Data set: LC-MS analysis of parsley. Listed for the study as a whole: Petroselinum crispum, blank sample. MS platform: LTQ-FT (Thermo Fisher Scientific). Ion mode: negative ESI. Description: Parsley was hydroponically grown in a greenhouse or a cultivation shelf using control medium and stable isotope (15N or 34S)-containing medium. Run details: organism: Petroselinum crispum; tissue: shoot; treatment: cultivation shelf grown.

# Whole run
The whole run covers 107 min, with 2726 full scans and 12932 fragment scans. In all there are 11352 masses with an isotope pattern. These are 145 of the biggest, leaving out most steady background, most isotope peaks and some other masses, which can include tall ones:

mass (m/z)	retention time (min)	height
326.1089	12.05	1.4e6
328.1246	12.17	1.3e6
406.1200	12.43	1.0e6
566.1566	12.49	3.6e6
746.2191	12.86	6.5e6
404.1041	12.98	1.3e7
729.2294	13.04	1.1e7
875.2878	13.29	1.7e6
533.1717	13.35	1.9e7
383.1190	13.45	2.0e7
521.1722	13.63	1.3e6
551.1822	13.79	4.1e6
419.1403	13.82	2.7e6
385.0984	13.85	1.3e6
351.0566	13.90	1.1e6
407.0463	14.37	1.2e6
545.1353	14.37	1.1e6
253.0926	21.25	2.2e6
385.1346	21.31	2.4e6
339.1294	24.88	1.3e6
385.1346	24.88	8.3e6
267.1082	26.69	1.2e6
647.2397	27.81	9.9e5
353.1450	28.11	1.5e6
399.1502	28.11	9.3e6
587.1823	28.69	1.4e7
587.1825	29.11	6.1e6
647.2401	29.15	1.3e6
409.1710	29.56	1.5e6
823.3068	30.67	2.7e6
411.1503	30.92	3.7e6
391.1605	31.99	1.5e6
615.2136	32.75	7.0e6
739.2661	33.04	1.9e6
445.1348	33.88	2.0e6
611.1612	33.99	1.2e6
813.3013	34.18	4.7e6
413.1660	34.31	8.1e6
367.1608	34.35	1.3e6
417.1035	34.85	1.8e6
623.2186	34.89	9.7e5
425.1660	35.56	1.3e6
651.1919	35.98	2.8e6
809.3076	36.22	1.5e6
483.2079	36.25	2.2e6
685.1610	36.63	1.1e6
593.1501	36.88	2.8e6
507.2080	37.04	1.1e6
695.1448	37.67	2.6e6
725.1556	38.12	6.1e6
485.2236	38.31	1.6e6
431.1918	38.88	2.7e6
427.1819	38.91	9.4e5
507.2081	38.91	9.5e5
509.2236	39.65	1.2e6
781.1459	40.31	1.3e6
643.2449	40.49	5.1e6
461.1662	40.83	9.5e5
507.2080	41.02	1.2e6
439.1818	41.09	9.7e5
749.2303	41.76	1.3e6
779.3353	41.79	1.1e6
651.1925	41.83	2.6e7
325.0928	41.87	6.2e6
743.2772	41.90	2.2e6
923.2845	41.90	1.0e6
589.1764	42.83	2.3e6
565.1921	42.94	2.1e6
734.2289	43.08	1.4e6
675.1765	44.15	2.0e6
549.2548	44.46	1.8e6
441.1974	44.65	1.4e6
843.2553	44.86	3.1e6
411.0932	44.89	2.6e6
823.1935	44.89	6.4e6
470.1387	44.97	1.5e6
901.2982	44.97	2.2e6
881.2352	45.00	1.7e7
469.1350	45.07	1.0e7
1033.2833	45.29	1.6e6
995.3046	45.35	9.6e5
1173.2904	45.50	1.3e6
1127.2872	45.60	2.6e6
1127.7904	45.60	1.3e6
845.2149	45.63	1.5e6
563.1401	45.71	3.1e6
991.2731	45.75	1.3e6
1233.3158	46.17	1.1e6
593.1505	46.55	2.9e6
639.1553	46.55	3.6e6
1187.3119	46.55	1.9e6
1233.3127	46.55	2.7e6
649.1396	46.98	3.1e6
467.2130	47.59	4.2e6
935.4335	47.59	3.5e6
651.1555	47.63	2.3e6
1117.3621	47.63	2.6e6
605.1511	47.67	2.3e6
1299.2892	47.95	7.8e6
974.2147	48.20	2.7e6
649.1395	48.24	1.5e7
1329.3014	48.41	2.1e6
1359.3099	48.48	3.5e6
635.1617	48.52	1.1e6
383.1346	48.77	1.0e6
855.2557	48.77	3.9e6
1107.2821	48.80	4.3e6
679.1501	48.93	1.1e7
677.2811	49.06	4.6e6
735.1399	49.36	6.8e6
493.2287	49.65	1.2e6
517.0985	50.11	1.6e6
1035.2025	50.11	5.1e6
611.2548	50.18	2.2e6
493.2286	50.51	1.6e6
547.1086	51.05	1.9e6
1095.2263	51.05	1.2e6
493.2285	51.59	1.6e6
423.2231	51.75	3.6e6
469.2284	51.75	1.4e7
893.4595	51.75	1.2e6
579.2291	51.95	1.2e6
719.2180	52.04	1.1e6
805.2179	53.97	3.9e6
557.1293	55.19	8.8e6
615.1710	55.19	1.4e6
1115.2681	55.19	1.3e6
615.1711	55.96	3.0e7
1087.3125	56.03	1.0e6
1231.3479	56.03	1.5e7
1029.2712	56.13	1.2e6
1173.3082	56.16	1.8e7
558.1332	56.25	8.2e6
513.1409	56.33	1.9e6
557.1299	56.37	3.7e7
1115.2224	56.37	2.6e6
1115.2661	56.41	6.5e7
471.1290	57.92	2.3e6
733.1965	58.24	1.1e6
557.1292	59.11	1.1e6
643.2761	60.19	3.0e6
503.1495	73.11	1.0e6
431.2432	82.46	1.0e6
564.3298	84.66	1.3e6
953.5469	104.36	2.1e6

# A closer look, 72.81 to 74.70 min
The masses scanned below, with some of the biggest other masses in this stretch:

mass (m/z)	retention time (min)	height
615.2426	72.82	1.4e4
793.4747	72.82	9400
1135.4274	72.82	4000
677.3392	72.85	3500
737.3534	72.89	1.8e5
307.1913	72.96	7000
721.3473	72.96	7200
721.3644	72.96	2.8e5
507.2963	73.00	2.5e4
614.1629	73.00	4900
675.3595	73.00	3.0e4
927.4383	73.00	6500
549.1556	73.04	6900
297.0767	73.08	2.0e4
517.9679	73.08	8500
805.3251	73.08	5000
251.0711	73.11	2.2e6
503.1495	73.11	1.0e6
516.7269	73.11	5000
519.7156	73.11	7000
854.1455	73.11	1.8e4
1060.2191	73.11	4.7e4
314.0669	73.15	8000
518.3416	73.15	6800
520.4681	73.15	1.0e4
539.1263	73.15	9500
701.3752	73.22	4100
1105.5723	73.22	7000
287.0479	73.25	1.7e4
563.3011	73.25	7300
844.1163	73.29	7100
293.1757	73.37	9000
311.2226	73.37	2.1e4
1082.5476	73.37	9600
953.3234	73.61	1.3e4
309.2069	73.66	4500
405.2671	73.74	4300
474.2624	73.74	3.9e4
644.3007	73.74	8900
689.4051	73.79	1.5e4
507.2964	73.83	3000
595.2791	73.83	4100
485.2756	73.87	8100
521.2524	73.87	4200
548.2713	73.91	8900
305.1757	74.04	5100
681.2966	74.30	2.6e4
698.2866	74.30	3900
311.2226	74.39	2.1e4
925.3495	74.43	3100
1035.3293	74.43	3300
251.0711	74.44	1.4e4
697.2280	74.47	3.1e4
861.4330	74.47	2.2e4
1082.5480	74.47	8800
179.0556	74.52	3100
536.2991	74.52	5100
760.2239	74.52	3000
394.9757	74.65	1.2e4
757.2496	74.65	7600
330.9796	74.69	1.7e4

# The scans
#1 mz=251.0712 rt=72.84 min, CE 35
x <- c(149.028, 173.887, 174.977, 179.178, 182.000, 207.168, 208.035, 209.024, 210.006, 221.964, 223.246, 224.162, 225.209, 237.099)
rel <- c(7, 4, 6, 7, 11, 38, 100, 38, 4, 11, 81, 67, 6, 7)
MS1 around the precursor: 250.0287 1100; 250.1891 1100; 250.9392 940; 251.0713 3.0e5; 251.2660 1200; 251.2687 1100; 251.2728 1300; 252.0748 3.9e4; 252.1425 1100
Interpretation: Ion formula probably C16H11O3-. A better scan would help confirm this.

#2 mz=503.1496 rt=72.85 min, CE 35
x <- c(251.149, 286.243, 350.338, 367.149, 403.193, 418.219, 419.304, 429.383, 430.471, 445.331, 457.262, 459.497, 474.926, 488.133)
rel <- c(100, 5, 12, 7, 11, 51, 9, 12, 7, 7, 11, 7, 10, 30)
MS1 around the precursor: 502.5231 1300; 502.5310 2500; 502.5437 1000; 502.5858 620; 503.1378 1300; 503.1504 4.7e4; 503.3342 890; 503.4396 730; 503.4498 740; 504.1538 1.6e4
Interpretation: Ion formula probably C32H23O6-. Some main peaks are unassigned, so the spectrum may be mixed.

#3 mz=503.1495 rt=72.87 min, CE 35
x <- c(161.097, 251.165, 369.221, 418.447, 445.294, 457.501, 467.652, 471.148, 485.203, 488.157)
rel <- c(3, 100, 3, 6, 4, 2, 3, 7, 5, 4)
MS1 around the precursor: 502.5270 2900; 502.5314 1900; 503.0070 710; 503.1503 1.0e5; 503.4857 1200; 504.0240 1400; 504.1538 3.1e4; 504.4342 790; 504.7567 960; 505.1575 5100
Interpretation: Formula candidates: C32H23O6-, score 0.42.

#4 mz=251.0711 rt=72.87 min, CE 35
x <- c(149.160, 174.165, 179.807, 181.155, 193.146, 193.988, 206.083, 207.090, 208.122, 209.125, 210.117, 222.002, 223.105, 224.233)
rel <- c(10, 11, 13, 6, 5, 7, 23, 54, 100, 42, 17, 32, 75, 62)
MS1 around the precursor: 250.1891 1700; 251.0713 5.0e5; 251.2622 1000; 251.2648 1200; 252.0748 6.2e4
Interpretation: Ion formula probably C16H11O3-. A better scan would help confirm this.

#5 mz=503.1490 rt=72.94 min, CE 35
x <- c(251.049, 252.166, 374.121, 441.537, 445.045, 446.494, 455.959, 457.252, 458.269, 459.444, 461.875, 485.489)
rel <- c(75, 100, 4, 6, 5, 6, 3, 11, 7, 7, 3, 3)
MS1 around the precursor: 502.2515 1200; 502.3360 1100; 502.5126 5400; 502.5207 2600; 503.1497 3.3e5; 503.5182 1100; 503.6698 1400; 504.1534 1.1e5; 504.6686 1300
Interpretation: Formula candidates: C24H27N2O8S-, score 0.14.

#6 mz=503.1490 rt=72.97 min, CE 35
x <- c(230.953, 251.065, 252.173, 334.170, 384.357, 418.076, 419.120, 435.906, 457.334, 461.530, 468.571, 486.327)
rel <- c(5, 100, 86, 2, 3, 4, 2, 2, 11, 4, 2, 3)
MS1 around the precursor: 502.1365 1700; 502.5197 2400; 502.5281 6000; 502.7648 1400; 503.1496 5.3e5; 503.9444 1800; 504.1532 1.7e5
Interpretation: Formula candidates: C24H27N2O8S-, score 0.32.

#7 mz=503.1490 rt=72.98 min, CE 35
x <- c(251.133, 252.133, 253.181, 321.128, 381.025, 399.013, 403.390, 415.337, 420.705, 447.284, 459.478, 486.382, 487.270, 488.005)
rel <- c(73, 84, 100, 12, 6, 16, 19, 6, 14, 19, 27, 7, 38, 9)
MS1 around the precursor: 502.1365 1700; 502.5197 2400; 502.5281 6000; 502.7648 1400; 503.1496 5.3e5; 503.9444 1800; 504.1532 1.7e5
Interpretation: Formula candidates: C24H27N2O8S-, score 0.14.

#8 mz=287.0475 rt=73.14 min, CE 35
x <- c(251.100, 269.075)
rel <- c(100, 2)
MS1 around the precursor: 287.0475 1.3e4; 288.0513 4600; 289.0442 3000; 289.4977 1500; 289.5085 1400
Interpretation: Ion formula probably C16H12ClO3-. A better scan would help confirm this. Some main peaks are unassigned, so the spectrum may be mixed.

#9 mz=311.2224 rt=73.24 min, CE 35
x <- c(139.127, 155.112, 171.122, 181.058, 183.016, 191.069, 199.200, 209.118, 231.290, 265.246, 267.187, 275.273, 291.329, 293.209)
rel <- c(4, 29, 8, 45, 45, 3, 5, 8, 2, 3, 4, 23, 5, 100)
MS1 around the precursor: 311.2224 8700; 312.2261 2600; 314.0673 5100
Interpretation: C18H31O4-; most likely C18H32O4 as [M-H]-. No structure assigned. Some main peaks are unassigned, so the spectrum may be mixed.

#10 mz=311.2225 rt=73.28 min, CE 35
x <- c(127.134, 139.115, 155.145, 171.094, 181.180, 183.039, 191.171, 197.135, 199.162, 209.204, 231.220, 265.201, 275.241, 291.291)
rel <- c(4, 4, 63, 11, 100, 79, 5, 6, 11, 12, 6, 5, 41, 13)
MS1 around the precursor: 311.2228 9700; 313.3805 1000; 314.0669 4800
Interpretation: Ion formula probably C18H31O4-. Some main peaks are unassigned, so the spectrum may be mixed.

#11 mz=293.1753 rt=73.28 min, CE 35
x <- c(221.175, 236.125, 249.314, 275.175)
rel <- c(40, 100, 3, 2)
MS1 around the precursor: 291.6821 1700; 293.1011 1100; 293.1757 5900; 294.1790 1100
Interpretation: Ion formula probably C17H25O4-. Some main peaks are unassigned, so the spectrum may be mixed.

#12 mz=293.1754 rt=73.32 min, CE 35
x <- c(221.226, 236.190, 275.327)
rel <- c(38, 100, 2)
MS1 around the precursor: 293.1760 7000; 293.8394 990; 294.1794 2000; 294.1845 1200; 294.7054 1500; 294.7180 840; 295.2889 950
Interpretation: Ion formula probably C17H25O4-. Some main peaks are unassigned, so the spectrum may be mixed.

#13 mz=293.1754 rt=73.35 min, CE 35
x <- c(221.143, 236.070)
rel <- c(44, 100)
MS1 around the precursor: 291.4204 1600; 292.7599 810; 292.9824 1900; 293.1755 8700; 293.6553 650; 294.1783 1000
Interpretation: Ion formula probably C17H25O4-. A better scan would help confirm this. Some main peaks are unassigned, so the spectrum may be mixed.

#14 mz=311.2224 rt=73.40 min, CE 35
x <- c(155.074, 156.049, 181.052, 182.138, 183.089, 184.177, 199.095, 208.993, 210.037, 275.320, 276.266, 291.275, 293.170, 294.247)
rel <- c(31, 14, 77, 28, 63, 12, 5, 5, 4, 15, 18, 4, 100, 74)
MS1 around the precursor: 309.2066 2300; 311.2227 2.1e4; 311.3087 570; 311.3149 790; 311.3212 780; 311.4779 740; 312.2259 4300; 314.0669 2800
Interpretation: Ion formula probably C18H31O4-. Some main peaks are unassigned, so the spectrum may be mixed.

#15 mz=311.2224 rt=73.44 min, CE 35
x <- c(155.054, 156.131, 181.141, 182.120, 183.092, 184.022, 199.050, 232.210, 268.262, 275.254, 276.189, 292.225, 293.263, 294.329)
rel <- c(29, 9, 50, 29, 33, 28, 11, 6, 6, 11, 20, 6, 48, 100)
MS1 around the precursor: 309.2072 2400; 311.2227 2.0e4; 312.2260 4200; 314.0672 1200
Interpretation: Ion formula probably C18H31O4-. Some main peaks are unassigned, so the spectrum may be mixed.

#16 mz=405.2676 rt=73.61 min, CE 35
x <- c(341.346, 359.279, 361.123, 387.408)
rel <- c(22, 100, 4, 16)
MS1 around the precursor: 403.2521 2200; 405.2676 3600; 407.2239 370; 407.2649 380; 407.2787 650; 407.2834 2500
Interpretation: Formula candidates: C21H41O5S-, score 0.11.

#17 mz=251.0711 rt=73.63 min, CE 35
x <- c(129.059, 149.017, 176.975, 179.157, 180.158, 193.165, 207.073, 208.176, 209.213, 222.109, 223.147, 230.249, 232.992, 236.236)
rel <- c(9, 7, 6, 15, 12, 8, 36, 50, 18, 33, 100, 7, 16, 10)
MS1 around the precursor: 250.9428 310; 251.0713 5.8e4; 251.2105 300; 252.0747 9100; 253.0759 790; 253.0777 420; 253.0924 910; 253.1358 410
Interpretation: Ion formula probably C16H11O3-. A better scan would help confirm this.

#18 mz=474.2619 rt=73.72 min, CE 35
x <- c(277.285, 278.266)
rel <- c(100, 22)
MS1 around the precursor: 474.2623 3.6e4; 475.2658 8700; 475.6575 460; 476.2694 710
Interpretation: Ion formula probably C23H41NO7P-. A better scan would help confirm this.

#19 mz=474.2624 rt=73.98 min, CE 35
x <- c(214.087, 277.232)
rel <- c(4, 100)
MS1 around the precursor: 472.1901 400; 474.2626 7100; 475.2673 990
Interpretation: The ion is C23H41NO7P-. A better scan would help confirm this.

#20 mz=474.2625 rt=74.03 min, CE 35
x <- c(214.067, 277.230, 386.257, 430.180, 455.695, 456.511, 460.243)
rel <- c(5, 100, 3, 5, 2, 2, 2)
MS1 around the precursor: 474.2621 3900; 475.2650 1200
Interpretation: Probably LPE 18:3, C23H42NO7P, as [M-H]-. A better scan would help confirm this.

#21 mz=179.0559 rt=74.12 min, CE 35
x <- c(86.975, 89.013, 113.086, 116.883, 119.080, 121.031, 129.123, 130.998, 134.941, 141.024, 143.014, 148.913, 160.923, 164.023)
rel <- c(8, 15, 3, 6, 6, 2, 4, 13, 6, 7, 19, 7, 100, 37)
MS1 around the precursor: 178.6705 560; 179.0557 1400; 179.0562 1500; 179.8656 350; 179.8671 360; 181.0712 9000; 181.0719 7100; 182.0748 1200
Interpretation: Ion formula probably C6H11O6-. A better scan would help confirm this. Some main peaks are unassigned, so the spectrum may be mixed. The spectrum may be mixed.

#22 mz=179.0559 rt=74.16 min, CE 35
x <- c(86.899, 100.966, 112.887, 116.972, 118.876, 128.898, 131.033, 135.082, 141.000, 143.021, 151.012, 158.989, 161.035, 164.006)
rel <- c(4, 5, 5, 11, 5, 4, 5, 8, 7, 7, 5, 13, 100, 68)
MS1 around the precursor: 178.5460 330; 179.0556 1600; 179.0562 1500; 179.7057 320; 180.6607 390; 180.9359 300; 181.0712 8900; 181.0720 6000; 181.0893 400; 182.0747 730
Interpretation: Ion formula probably C6H11O6-. A better scan would help confirm this. Some main peaks are unassigned, so the spectrum may be mixed. The spectrum may be mixed.

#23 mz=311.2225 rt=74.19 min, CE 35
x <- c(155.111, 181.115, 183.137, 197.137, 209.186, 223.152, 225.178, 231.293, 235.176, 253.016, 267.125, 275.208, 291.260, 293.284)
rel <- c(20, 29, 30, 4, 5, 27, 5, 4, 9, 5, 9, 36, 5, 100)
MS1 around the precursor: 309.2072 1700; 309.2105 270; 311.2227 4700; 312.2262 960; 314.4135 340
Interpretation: Ion formula probably C18H31O4-. Some main peaks are unassigned, so the spectrum may be mixed.

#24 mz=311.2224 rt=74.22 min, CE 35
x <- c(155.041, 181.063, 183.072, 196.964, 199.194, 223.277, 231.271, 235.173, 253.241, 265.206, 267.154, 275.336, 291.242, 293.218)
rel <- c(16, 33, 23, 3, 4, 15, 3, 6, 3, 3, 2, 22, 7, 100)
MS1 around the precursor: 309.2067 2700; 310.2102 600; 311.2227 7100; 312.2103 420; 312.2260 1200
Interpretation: C18H31O4-; most likely C18H32O4 as [M-H]-. No structure assigned. Some main peaks are unassigned, so the spectrum may be mixed.

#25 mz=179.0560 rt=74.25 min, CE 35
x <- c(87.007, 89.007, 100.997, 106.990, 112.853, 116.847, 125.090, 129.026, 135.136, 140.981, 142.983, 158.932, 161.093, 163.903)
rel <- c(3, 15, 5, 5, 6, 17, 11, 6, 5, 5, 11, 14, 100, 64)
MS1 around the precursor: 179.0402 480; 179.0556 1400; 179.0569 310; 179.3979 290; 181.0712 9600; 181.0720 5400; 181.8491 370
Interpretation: Ion formula probably C6H11O6-. Some main peaks are unassigned, so the spectrum may be mixed.

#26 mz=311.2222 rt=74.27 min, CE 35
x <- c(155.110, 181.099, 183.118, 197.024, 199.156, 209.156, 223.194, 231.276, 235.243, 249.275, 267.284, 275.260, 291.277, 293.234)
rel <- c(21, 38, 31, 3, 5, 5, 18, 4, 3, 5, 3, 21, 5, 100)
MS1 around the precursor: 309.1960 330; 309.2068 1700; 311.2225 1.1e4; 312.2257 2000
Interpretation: Ion formula probably C18H31O4-. Some main peaks are unassigned, so the spectrum may be mixed.

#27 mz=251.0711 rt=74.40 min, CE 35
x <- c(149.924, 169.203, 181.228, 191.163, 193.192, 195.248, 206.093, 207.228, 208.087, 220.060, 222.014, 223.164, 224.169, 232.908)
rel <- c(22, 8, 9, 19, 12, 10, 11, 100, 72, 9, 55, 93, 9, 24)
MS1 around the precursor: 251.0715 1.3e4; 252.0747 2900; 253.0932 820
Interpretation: Ion formula probably C16H11O3-. A better scan would help confirm this.

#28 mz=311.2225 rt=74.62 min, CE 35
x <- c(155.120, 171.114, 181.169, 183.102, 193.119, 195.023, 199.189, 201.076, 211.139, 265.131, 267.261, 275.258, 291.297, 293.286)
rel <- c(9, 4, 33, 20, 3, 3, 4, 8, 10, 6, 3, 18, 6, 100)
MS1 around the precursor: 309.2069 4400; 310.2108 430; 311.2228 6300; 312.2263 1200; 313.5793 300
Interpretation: Ion formula probably C18H31O4-. Some main peaks are unassigned, so the spectrum may be mixed.

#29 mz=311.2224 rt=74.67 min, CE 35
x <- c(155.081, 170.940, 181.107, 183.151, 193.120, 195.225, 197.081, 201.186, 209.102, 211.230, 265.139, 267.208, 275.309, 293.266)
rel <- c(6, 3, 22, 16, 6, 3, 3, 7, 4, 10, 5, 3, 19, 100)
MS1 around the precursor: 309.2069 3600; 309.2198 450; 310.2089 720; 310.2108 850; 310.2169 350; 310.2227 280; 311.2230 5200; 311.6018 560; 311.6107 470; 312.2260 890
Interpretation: Ion formula probably C18H31O4-. Some main peaks are unassigned, so the spectrum may be mixed.

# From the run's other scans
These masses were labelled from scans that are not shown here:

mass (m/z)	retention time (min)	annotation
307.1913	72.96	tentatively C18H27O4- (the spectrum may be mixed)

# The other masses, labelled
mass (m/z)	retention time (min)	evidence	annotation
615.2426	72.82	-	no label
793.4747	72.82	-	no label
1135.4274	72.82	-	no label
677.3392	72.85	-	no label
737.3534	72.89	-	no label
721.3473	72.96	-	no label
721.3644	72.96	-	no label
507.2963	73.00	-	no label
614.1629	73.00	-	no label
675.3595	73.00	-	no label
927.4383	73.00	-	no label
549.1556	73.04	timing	probably [M+HCOO]- of the molecule that gives 503.1495 (tentatively C32H24O6)
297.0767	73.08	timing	probably [M+HCOO]- of the molecule that gives 251.0711 (tentatively C16H12O3)
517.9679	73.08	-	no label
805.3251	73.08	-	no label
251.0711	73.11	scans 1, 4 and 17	tentatively C16H11O3-, which with 297.0767 and 314.0669 fits [M-H]- of C16H12O3
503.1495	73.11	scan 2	tentatively C32H23O6- (the spectrum may be mixed), which with 549.1556 and 539.1263 fits [M-H]- of C32H24O6
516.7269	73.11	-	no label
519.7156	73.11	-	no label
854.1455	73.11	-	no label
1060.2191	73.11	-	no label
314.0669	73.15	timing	probably [M+NO3]- of the molecule that gives 251.0711 (tentatively C16H12O3)
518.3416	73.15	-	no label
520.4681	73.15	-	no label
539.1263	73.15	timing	probably [M+Cl]- of the molecule that gives 503.1495 (tentatively C32H24O6)
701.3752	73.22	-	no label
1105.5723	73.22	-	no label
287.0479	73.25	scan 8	tentatively C16H12ClO3- (the spectrum may be mixed)
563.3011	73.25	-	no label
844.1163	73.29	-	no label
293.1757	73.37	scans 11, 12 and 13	tentatively C17H25O4- (the spectrum may be mixed)
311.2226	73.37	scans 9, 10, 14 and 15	probably C18H32O4 [M-H]- (the spectrum may be mixed)
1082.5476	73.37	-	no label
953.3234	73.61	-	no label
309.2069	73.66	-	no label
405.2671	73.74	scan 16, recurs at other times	no label (perhaps background, or a peak's tail)
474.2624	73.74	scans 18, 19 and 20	likely LPE 18:3, C23H42NO7P [M-H]-
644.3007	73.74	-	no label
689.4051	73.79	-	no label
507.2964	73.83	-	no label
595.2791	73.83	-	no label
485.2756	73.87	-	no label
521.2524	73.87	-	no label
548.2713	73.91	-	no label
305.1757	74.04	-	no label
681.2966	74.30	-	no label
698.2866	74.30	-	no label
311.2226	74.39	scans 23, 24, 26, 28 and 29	probably C18H32O4 [M-H]- (the spectrum may be mixed)
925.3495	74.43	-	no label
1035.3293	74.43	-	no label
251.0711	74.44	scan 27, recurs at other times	tentatively C16H11O3- (perhaps background, or a peak's tail)
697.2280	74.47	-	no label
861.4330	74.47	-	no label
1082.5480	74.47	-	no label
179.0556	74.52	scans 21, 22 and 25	tentatively C6H11O6- (the spectrum may be mixed)
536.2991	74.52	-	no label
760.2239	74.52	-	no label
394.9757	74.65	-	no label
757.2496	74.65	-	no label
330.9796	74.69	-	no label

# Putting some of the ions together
- At 73.11 min, 3 masses probably come from one molecule, C16H12O3: 251.0711 [M-H]-, 297.0767 [M+HCOO]- and 314.0669 [M+NO3]-.
- At 73.11 min, 3 masses probably come from one molecule, C32H24O6: 503.1495 [M-H]-, 549.1556 [M+HCOO]- and 539.1263 [M+Cl]-.